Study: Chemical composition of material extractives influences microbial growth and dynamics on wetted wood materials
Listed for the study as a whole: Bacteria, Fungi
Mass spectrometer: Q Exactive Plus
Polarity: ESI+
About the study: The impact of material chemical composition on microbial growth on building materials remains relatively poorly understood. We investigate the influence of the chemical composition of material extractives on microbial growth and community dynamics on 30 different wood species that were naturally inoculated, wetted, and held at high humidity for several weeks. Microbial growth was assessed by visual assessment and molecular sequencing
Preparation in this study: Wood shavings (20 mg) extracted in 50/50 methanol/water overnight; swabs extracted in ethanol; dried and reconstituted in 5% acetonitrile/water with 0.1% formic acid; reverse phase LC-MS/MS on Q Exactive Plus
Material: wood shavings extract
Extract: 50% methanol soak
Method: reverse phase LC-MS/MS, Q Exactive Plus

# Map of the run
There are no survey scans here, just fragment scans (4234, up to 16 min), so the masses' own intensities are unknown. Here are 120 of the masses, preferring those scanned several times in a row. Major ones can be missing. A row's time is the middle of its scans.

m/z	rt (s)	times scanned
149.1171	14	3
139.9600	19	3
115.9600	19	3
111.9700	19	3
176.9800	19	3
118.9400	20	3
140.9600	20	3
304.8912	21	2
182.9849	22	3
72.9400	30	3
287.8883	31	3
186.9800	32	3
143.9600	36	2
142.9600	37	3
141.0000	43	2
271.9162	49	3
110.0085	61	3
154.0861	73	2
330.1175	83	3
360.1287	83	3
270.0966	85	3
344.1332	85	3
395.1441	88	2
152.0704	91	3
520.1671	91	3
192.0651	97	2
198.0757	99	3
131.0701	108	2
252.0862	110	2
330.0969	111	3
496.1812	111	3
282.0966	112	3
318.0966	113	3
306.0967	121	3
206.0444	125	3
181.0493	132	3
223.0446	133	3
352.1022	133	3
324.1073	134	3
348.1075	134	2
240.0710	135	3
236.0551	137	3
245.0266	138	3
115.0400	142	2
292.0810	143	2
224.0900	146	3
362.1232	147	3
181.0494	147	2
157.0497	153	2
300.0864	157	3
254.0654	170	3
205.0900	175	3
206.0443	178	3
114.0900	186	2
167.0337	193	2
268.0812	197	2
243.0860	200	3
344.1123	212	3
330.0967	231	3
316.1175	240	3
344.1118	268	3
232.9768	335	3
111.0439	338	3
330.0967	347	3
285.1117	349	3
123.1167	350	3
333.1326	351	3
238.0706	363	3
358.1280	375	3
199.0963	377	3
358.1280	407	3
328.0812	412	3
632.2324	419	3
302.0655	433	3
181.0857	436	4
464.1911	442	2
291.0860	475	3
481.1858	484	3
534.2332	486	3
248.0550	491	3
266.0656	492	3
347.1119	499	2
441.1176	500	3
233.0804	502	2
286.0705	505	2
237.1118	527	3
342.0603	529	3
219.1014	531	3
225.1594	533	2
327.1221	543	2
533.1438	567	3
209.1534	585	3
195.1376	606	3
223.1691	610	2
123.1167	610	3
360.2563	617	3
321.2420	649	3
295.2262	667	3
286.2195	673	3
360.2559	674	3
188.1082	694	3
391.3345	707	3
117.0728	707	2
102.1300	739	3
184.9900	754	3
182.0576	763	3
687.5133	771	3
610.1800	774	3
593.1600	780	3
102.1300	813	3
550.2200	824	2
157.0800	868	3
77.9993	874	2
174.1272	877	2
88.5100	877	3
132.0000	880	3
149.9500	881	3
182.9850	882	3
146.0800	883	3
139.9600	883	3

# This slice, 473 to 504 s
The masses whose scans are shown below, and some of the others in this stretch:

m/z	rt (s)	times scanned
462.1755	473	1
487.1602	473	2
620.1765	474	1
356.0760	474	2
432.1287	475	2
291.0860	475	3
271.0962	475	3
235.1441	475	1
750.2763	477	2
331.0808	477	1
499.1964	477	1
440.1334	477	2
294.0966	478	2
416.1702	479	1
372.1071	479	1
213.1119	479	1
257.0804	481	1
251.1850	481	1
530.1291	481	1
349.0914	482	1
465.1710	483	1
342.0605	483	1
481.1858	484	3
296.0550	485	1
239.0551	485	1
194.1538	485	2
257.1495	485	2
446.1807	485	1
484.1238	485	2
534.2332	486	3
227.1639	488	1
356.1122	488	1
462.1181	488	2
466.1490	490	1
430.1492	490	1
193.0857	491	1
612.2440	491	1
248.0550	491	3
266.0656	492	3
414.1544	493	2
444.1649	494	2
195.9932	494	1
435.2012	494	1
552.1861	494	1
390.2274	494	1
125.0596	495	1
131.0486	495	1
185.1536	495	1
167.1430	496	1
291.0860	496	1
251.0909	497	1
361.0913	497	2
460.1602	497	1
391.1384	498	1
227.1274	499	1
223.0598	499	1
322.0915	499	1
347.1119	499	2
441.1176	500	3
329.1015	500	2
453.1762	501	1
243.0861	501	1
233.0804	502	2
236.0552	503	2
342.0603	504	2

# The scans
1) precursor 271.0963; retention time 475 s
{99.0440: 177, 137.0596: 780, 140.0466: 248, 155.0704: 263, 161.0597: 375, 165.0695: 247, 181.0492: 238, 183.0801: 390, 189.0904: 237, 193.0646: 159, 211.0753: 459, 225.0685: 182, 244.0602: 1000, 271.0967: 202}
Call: Tentative composition C16H15O4+.
Peak assignments:
- 99.0440 = C5H7O2+
- 137.0596 = C8H9O2+
- 140.0466 = C7H8O3+•
- 155.0704 = C8H11O3+
- 161.0597 = C10H9O2+
- 165.0695 = C13H9+
- 181.0492 = C9H9O4+
- 183.0801 = C13H11O+
- 189.0904 = C12H13O2+
- 193.0646 = C14H9O+
- 211.0753 = C14H11O2+
- 271.0967 = C16H15O4+ (precursor)

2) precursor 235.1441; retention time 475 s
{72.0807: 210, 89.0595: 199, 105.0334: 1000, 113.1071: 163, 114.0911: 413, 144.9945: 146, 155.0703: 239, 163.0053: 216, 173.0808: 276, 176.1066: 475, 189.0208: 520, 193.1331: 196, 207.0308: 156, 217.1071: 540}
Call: Ion C13H19N2O2+, likely [M+H]+ of C13H18N2O2; structure open.
Candidates for C13H18N2O2 [M+H]+, with the chance of each:
- CC(=O)NCCCCNC(=O)c1ccccc1 (in silico), p=0.16
- something else, p=0.84
Peak assignments:
- 72.0807 = C4H10N+
- 105.0334 = C7H5O+
- 113.1071 = C6H13N2+
- 114.0911 = C6H12NO+
- 176.1066 = C11H14NO+
- 193.1331 = C11H17N2O+

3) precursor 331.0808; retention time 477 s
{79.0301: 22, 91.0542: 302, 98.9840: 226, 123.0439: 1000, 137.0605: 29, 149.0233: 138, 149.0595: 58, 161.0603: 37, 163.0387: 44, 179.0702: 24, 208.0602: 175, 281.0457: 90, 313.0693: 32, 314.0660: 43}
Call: Composition C17H15O7+; not identified further.
Peak assignments:
- 91.0542 = C7H7+
- 123.0439 = C7H7O2+
- 149.0233 = C8H5O3+
- 149.0595 = C9H9O2+
- 163.0387 = C9H7O3+
- 281.0457 = C16H9O5+

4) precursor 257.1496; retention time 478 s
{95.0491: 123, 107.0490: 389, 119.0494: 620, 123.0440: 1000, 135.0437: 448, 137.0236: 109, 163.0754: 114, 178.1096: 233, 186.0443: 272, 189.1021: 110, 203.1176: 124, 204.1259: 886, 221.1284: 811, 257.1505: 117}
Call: Tentative composition C12H21N2O4+.
Peak assignments:
- 95.0491 = C6H7O+
- 107.0490 = C7H7O+
- 119.0494 = C8H7O+
- 123.0440 = C7H7O2+
- 135.0437 = C8H7O2+
- 137.0236 = C7H5O3+
- 163.0754 = C10H11O2+
- 178.1096 = C10H14N2O+•
- 189.1021 = C11H13N2O+
- 203.1176 = C12H15N2O+
- 204.1259 = C12H16N2O+•
- 221.1284 = C12H17N2O2+
- 257.1505 = C12H21N2O4+ (precursor)

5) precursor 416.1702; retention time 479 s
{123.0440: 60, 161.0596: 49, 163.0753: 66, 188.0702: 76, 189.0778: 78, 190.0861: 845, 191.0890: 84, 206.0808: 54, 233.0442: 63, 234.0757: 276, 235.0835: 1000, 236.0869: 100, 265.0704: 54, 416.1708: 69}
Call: Ion C22H26NO7+, likely [M+H]+ of C22H25NO7; structure open.
Peak assignments:
- 123.0440 = C7H7O2+
- 161.0596 = C10H9O2+
- 163.0753 = C10H11O2+
- 188.0702 = C11H10NO2+
- 190.0861 = C11H12NO2+
- 206.0808 = C11H12NO3+
- 233.0442 = C12H9O5+
- 234.0757 = C12H12NO4+
- 235.0835 = C12H13NO4+•
- 265.0704 = C13H13O6+
- 416.1708 = C22H26NO7+ (precursor)

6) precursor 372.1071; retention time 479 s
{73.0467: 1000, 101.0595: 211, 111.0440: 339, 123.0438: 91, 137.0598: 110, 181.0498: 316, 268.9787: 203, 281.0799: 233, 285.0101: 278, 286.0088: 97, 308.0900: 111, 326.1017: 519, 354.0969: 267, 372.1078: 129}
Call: Tentative composition C19H18NO7+.
Peak assignments:
- 101.0595 = C5H9O2+
- 111.0440 = C6H7O2+
- 123.0438 = C7H7O2+
- 137.0598 = C8H9O2+
- 181.0498 = C9H9O4+
- 281.0799 = C17H13O4+
- 308.0900 = C18H14NO4+
- 326.1017 = C18H16NO5+
- 354.0969 = C19H16NO6+
- 372.1078 = C19H18NO7+ (precursor)

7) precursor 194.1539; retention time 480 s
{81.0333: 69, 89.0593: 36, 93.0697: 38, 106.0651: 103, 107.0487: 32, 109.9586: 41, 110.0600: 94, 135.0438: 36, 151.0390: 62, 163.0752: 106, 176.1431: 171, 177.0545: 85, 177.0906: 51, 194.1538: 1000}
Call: Ion C12H20NO+, likely [M+H]+ of C12H19NO; structure open.
Peak assignments:
- 81.0333 = C5H5O+
- 93.0697 = C7H9+
- 106.0651 = C7H8N+
- 107.0487 = C7H7O+
- 110.0600 = C6H8NO+
- 176.1431 = C12H18N+
- 194.1538 = C12H20NO+ (precursor)

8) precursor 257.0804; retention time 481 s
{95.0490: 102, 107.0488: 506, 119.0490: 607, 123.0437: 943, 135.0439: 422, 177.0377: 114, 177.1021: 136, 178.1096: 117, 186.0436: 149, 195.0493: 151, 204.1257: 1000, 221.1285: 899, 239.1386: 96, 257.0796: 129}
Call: Ion C15H13O4+, likely [M+H]+ of C15H12O4; structure open.
Candidates for C15H12O4 [M+H]+, with the chance of each:
- Demethyl medicarpin, Oc1ccc2c(c1)OC1c3ccc(O)cc3OCC21, p=0.38
- Dihydrodaidzein, O=C1c2ccc(O)cc2OCC1c1ccc(O)cc1, p=0.07
- 3-(3,4-dihydroxyphenyl)-2,3-dihydrochromen-4-one, O=C1c2ccccc2OCC1c1ccc(O)c(O)c1, p=0.05
- something else, p=0.50
Peak assignments:
- 95.0490 = C6H7O+
- 107.0488 = C7H7O+
- 119.0490 = C8H7O+
- 123.0437 = C7H7O2+
- 135.0439 = C8H7O2+
- 257.0796 = C15H13O4+ (precursor)

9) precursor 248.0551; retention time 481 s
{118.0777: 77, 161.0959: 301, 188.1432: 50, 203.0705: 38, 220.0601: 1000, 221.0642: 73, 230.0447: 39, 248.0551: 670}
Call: Ion C12H10NO5+, likely [M+H]+ of C12H9NO5; structure open.
Peak assignments:
- 220.0601 = C11H10NO4+
- 248.0551 = C12H10NO5+ (precursor)

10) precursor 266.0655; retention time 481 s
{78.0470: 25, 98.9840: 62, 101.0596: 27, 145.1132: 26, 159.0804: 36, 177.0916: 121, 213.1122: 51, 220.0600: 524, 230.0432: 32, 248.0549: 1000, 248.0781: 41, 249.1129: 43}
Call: Ion C12H12NO6+, likely [M+H]+ of C12H11NO6; structure open.
Peak assignments:
- 220.0600 = C11H10NO4+
- 248.0549 = C12H10NO5+

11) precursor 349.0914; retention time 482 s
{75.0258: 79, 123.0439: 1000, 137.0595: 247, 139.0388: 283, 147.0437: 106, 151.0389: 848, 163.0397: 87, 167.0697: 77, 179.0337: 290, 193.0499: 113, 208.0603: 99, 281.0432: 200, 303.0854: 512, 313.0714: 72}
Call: Ion C17H17O8+, likely [M+H]+ of C17H16O8; structure open.
Candidates for C17H16O8 [M+H]+, with the chance of each:
- O=C(O)Cc1c(O)cc(O)c2c1OC(c1ccc(O)c(O)c1)C(O)C2, p=0.35
- O=C(O)Cc1c(O)cc2c(c1O)CC(O)C(c1ccc(O)c(O)c1)O2, p=0.08
- something else, p=0.57
Peak assignments:
- 123.0439 = C7H7O2+
- 137.0595 = C8H9O2+
- 139.0388 = C7H7O3+
- 147.0437 = C9H7O2+
- 151.0389 = C8H7O3+
- 163.0397 = C9H7O3+
- 167.0697 = C9H11O3+
- 179.0337 = C9H7O4+
- 193.0499 = C10H9O4+
- 281.0432 = C16H9O5+
- 303.0854 = C16H15O6+
- 313.0714 = C17H13O6+

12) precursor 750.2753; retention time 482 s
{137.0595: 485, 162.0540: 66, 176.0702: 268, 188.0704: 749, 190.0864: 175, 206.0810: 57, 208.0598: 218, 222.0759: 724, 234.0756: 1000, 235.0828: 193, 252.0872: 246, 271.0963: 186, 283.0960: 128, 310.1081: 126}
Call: Candidate ion formulas, none certain: C39H44NO14+ 0.34. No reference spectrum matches.

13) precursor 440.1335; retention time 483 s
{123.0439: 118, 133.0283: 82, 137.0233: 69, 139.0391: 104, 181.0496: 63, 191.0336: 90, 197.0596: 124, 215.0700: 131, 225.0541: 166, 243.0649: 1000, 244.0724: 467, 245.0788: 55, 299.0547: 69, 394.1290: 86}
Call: Composition C23H22NO8+; not identified further.
Peak assignments:
- 123.0439 = C7H7O2+
- 133.0283 = C8H5O2+
- 137.0233 = C7H5O3+
- 139.0391 = C7H7O3+
- 181.0496 = C9H9O4+
- 191.0336 = C10H7O4+
- 197.0596 = C13H9O2+
- 215.0700 = C13H11O3+
- 225.0541 = C14H9O3+
- 243.0649 = C14H11O4+
- 244.0724 = C14H12O4+•
- 299.0547 = C16H11O6+
- 394.1290 = C22H20NO6+

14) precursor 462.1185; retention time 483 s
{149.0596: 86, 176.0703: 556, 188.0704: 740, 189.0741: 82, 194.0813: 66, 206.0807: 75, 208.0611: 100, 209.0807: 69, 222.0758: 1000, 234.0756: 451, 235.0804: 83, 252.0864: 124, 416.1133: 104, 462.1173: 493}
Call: Tentative composition C23H21NNaO8+. This ion alone may not settle the call.
Peak assignments:
- 149.0596 = C9H9O2+
- 176.0703 = C10H10NO2+
- 188.0704 = C11H10NO2+
- 194.0813 = C10H12NO3+
- 206.0807 = C11H12NO3+
- 208.0611 = C10H10NO4+
- 209.0807 = C11H13O4+
- 222.0758 = C11H12NO4+
- 234.0756 = C12H12NO4+
- 252.0864 = C12H14NO5+
- 462.1173 = C23H21NNaO8+ (precursor)

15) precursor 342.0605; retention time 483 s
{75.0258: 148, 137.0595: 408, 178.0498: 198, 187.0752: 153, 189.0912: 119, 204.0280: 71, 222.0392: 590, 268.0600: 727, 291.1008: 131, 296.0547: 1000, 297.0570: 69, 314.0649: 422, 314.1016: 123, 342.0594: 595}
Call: Tentatively O=C(O)c1cc2cc(O)c(O)cc2c(C(=O)c2ccc(O)c(O)c2)n1 (C17H11NO7, [M+H]+).
Candidates for C17H11NO7 [M+H]+, with the chance of each:
- O=C(O)c1cc2cc(O)c(O)cc2c(C(=O)c2ccc(O)c(O)c2)n1, p=0.63
- O=C=C1c2cc(O)c(O)cc2C(C(=O)c2ccc(O)c(O)c2)=NC1O, p=0.07
- trididemnic acid B, O=C(O)c1cc(O)c2c(C(=O)c3ccc(O)c(O)c3)ccc(O)c2n1, p=0.07
- something else, p=0.23
Peak assignments:
- 178.0498 = C9H8NO3+
- 204.0280 = C10H6NO4+
- 222.0392 = C10H8NO5+
- 268.0600 = C15H10NO4+
- 296.0547 = C16H10NO5+
- 314.0649 = C16H12NO6+
- 342.0594 = C17H12NO7+ (precursor)

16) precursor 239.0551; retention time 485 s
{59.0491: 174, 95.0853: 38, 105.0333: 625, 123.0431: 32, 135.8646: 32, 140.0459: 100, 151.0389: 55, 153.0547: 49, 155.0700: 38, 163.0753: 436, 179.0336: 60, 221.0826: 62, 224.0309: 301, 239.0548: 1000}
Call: Tentative composition C11H11O6+.
Candidates for C11H10O6 [M+H]+, with the chance of each:
- 2-(benzoyloxy)butanedioic acid, O=C(O)CC(OC(=O)c1ccccc1)C(=O)O, p=0.19
- something else, p=0.81
Peak assignments:
- 59.0491 = C3H7O+
- 105.0333 = C7H5O+
- 123.0431 = C7H7O2+
- 140.0459 = C7H8O3+•
- 151.0389 = C8H7O3+
- 153.0547 = C8H9O3+
- 155.0700 = C8H11O3+
- 179.0336 = C9H7O4+
- 224.0309 = C10H8O6+•
- 239.0548 = C11H11O6+ (precursor)

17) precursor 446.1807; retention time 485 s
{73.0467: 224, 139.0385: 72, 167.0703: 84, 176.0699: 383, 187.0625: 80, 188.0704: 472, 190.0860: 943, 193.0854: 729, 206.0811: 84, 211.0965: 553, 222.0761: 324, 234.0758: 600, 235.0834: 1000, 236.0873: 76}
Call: Tentative composition C23H28NO8+.
Peak assignments:
- 139.0385 = C7H7O3+
- 167.0703 = C9H11O3+
- 176.0699 = C10H10NO2+
- 188.0704 = C11H10NO2+
- 190.0860 = C11H12NO2+
- 193.0854 = C11H13O3+
- 206.0811 = C11H12NO3+
- 211.0965 = C11H15O4+
- 222.0761 = C11H12NO4+
- 234.0758 = C12H12NO4+
- 235.0834 = C12H13NO4+•

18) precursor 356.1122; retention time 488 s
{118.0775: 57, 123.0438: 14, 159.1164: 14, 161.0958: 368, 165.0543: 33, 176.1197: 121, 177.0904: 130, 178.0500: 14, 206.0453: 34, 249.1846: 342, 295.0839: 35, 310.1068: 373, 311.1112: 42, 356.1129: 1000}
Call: Ion C19H18NO6+, likely [M+H]+ of C19H17NO6; structure open.
Peak assignments:
- 118.0775 = C9H10+•
- 161.0958 = C11H13O+
- 165.0543 = C9H9O3+
- 177.0904 = C11H13O2+
- 206.0453 = C10H8NO4+
- 310.1068 = C18H16NO4+
- 356.1129 = C19H18NO6+ (precursor)

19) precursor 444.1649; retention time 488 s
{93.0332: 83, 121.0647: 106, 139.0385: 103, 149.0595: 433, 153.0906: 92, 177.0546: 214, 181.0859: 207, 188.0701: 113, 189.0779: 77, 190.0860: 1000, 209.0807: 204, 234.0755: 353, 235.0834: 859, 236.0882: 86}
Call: Composition C23H26NO8+; not identified further.
Peak assignments:
- 93.0332 = C6H5O+
- 121.0647 = C8H9O+
- 139.0385 = C7H7O3+
- 149.0595 = C9H9O2+
- 153.0906 = C9H13O2+
- 177.0546 = C10H9O3+
- 181.0859 = C10H13O3+
- 188.0701 = C11H10NO2+
- 190.0860 = C11H12NO2+
- 209.0807 = C11H13O4+
- 234.0755 = C12H12NO4+
- 235.0834 = C12H13NO4+•

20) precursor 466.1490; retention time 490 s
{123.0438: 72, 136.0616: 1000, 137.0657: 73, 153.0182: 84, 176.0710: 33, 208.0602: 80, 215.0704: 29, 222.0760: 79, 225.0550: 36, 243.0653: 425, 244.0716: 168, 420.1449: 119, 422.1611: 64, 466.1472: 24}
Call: Tentative composition C23H25NNaO8+. This ion alone may not settle the call.

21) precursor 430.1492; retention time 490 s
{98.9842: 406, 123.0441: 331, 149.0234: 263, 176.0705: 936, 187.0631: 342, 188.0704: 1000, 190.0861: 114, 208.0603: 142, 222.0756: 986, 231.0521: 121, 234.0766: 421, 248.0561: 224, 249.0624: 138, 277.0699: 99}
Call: Tentative composition C22H24NO8+.
Peak assignments:
- 123.0441 = C7H7O2+
- 149.0234 = C8H5O3+
- 176.0705 = C10H10NO2+
- 187.0631 = C11H9NO2+•
- 188.0704 = C11H10NO2+
- 190.0861 = C11H12NO2+
- 208.0603 = C10H10NO4+
- 222.0756 = C11H12NO4+
- 231.0521 = C12H9NO4+•
- 234.0766 = C12H12NO4+
- 248.0561 = C12H10NO5+
- 249.0624 = C12H11NO5+•
- 277.0699 = C14H13O6+

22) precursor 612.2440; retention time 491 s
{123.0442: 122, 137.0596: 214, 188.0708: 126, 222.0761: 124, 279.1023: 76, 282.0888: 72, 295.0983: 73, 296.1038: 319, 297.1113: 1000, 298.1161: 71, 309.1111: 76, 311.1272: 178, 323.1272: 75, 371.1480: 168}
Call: By mass alone: 123.0442 C7H7O2+. Candidate ion formulas, none certain: C32H38NO11+ 0.26. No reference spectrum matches.

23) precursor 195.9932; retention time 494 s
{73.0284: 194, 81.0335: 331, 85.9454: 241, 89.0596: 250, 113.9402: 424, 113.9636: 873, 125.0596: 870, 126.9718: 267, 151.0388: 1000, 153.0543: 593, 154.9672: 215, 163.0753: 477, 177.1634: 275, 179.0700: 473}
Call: No confident formula. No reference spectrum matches.

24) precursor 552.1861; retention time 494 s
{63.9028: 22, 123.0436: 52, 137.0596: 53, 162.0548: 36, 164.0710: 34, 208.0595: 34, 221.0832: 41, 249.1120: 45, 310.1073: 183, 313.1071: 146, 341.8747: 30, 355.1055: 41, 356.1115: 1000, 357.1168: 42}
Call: Candidate ion formulas, none certain: C29H30NO10+ 0.42. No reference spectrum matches.

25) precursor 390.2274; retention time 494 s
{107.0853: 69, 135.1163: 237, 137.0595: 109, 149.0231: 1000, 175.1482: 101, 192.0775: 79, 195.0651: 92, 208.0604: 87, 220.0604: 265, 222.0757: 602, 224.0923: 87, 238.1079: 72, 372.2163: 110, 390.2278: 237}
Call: Tentative composition C22H32NO5+.
Peak assignments:
- 107.0853 = C8H11+
- 135.1163 = C10H15+
- 137.0595 = C8H9O2+
- 149.0231 = C8H5O3+
- 175.1482 = C13H19+
- 195.0651 = C10H11O4+
- 208.0604 = C10H10NO4+
- 220.0604 = C11H10NO4+
- 222.0757 = C11H12NO4+
- 224.0923 = C11H14NO4+
- 238.1079 = C12H16NO4+
- 372.2163 = C22H30NO4+
- 390.2278 = C22H32NO5+ (precursor)

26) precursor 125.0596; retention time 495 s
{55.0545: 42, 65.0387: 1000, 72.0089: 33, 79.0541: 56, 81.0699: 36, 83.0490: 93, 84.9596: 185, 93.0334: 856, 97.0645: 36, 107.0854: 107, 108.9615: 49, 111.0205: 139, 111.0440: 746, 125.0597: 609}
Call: Composition C7H9O2+; not identified further. Possibly formed in the source.
Peak assignments:
- 55.0545 = C4H7+
- 65.0387 = C5H5+
- 79.0541 = C6H7+
- 83.0490 = C5H7O+
- 93.0334 = C6H5O+
- 111.0440 = C6H7O2+
- 125.0597 = C7H9O2+ (precursor)

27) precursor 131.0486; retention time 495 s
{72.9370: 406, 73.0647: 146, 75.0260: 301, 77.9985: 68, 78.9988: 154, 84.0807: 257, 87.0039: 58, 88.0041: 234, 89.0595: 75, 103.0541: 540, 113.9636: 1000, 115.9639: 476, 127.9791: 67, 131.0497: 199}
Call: Mass differences fit CO to 103.0541. By mass alone: 103.0541 C8H7+, 84.0807 C5H10N+. Commonly read as 84.0807 (lysine or pipecolate immonium), though other structures fit. No confident formula. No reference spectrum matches.

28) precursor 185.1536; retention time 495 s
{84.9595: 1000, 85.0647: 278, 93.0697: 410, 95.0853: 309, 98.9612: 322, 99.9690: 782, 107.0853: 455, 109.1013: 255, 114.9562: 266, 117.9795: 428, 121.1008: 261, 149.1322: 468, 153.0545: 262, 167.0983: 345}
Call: Ion C11H21O2+, likely [M+H]+ of C11H20O2; structure open.

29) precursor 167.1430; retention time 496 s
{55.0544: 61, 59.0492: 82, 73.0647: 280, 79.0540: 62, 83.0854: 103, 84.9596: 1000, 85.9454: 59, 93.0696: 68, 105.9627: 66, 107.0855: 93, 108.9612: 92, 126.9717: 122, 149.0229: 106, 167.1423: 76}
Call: Comes out with scan 28, and the two masses fit one molecule, C11H20O2, as [M+H]+ there and [M+H-H2O]+ here. The ion is then C11H19O+.

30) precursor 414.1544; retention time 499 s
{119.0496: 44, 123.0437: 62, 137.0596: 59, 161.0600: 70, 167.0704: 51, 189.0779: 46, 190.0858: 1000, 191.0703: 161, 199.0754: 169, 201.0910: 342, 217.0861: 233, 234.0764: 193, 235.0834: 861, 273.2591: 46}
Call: Composition C22H24NO7+; not identified further.
Peak assignments:
- 119.0496 = C8H7O+
- 123.0437 = C7H7O2+
- 137.0596 = C8H9O2+
- 161.0600 = C10H9O2+
- 167.0704 = C9H11O3+
- 190.0858 = C11H12NO2+
- 191.0703 = C11H11O3+
- 199.0754 = C13H11O2+
- 201.0910 = C13H13O2+
- 217.0861 = C13H13O3+
- 234.0764 = C12H12NO4+
- 235.0834 = C12H13NO4+•

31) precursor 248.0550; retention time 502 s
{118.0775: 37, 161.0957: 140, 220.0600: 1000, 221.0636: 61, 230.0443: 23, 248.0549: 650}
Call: This mass peaks at the same time as that of scan 10, and the two masses fit one molecule, C12H11NO6, as [M+H]+ there and [M+H-H2O]+ here. The ion is then C12H10NO5+.
Peak assignments:
- 220.0600 = C11H10NO4+
- 248.0549 = C12H10NO5+ (precursor)

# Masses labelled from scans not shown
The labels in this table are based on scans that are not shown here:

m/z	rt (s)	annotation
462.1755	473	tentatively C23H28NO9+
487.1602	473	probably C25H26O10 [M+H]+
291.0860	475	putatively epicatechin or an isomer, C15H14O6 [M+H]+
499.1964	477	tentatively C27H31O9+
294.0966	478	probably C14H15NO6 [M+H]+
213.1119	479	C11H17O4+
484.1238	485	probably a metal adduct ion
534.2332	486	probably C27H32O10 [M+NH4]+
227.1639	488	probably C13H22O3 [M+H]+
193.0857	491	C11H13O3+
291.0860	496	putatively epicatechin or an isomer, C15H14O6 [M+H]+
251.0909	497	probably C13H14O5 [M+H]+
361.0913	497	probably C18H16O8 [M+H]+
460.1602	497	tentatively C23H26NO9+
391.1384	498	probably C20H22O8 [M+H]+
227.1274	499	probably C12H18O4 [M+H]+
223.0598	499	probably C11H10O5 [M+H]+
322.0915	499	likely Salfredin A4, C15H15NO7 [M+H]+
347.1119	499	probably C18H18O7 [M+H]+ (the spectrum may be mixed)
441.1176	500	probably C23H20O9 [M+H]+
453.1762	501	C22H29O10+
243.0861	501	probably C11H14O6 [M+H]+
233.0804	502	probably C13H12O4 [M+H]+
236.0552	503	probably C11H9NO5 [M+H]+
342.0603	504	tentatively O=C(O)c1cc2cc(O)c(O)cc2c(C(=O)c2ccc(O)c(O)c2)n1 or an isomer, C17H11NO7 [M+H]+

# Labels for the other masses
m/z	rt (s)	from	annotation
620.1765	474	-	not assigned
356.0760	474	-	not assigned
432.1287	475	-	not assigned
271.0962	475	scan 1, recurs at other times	tentatively C16H15O4+ (perhaps background, or a peak's tail)
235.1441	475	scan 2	probably C13H18N2O2 [M+H]+
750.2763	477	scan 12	not assigned
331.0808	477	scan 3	C17H15O7+
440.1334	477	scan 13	C23H22NO8+
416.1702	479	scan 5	probably C22H25NO7 [M+H]+
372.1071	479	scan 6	tentatively C19H18NO7+
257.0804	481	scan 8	probably C15H12O4 [M+H]+
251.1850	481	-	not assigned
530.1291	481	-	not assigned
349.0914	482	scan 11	probably C17H16O8 [M+H]+
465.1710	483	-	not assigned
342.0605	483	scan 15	tentatively O=C(O)c1cc2cc(O)c(O)cc2c(C(=O)c2ccc(O)c(O)c2)n1, C17H11NO7 [M+H]+
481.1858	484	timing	probably [M+H-2H2O]+ of the molecule that gives 534.2332 (C27H32O10)
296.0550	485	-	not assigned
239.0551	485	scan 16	tentatively C11H11O6+
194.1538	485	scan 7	probably C12H19NO [M+H]+
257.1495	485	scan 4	tentatively C12H21N2O4+
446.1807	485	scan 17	tentatively C23H28NO8+
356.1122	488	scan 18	probably C19H17NO6 [M+H]+
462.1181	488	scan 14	tentatively C23H21NNaO8+
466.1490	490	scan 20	tentatively C23H25NNaO8+
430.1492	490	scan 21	tentatively C22H24NO8+
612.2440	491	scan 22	not assigned
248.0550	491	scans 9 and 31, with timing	probably [M+H-H2O]+ of the molecule that gives 266.0656 (C12H11NO6)
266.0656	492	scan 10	probably C12H11NO6 [M+H]+
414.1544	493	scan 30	C22H24NO7+
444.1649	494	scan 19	C23H26NO8+
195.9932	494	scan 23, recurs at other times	not assigned (perhaps background, or a peak's tail)
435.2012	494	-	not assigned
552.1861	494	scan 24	not assigned
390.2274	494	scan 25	tentatively C22H32NO5+
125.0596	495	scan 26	C7H9O2+
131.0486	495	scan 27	not assigned
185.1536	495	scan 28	probably C11H20O2 [M+H]+
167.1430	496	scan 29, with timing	probably [M+H-H2O]+ of the molecule that gives 185.1536 (C11H20O2)
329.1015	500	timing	probably [M+H-H2O]+ of the molecule that gives 347.1119 (C18H18O7)

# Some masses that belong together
- At 486 s, 2 masses probably come from one molecule, C27H32O10: 534.2332 [M+NH4]+ and 481.1858 [M+H-2H2O]+.
- At 492 s, 2 masses probably come from one molecule, C12H11NO6: 266.0656 [M+H]+ and 248.0550 [M+H-H2O]+.
- At 495 s, 2 masses probably come from one molecule, C11H20O2: 185.1536 [M+H]+ and 167.1430 [M+H-H2O]+.
- At 499 s, 2 masses probably come from one molecule, C18H18O7: 347.1119 [M+H]+ and 329.1015 [M+H-H2O]+.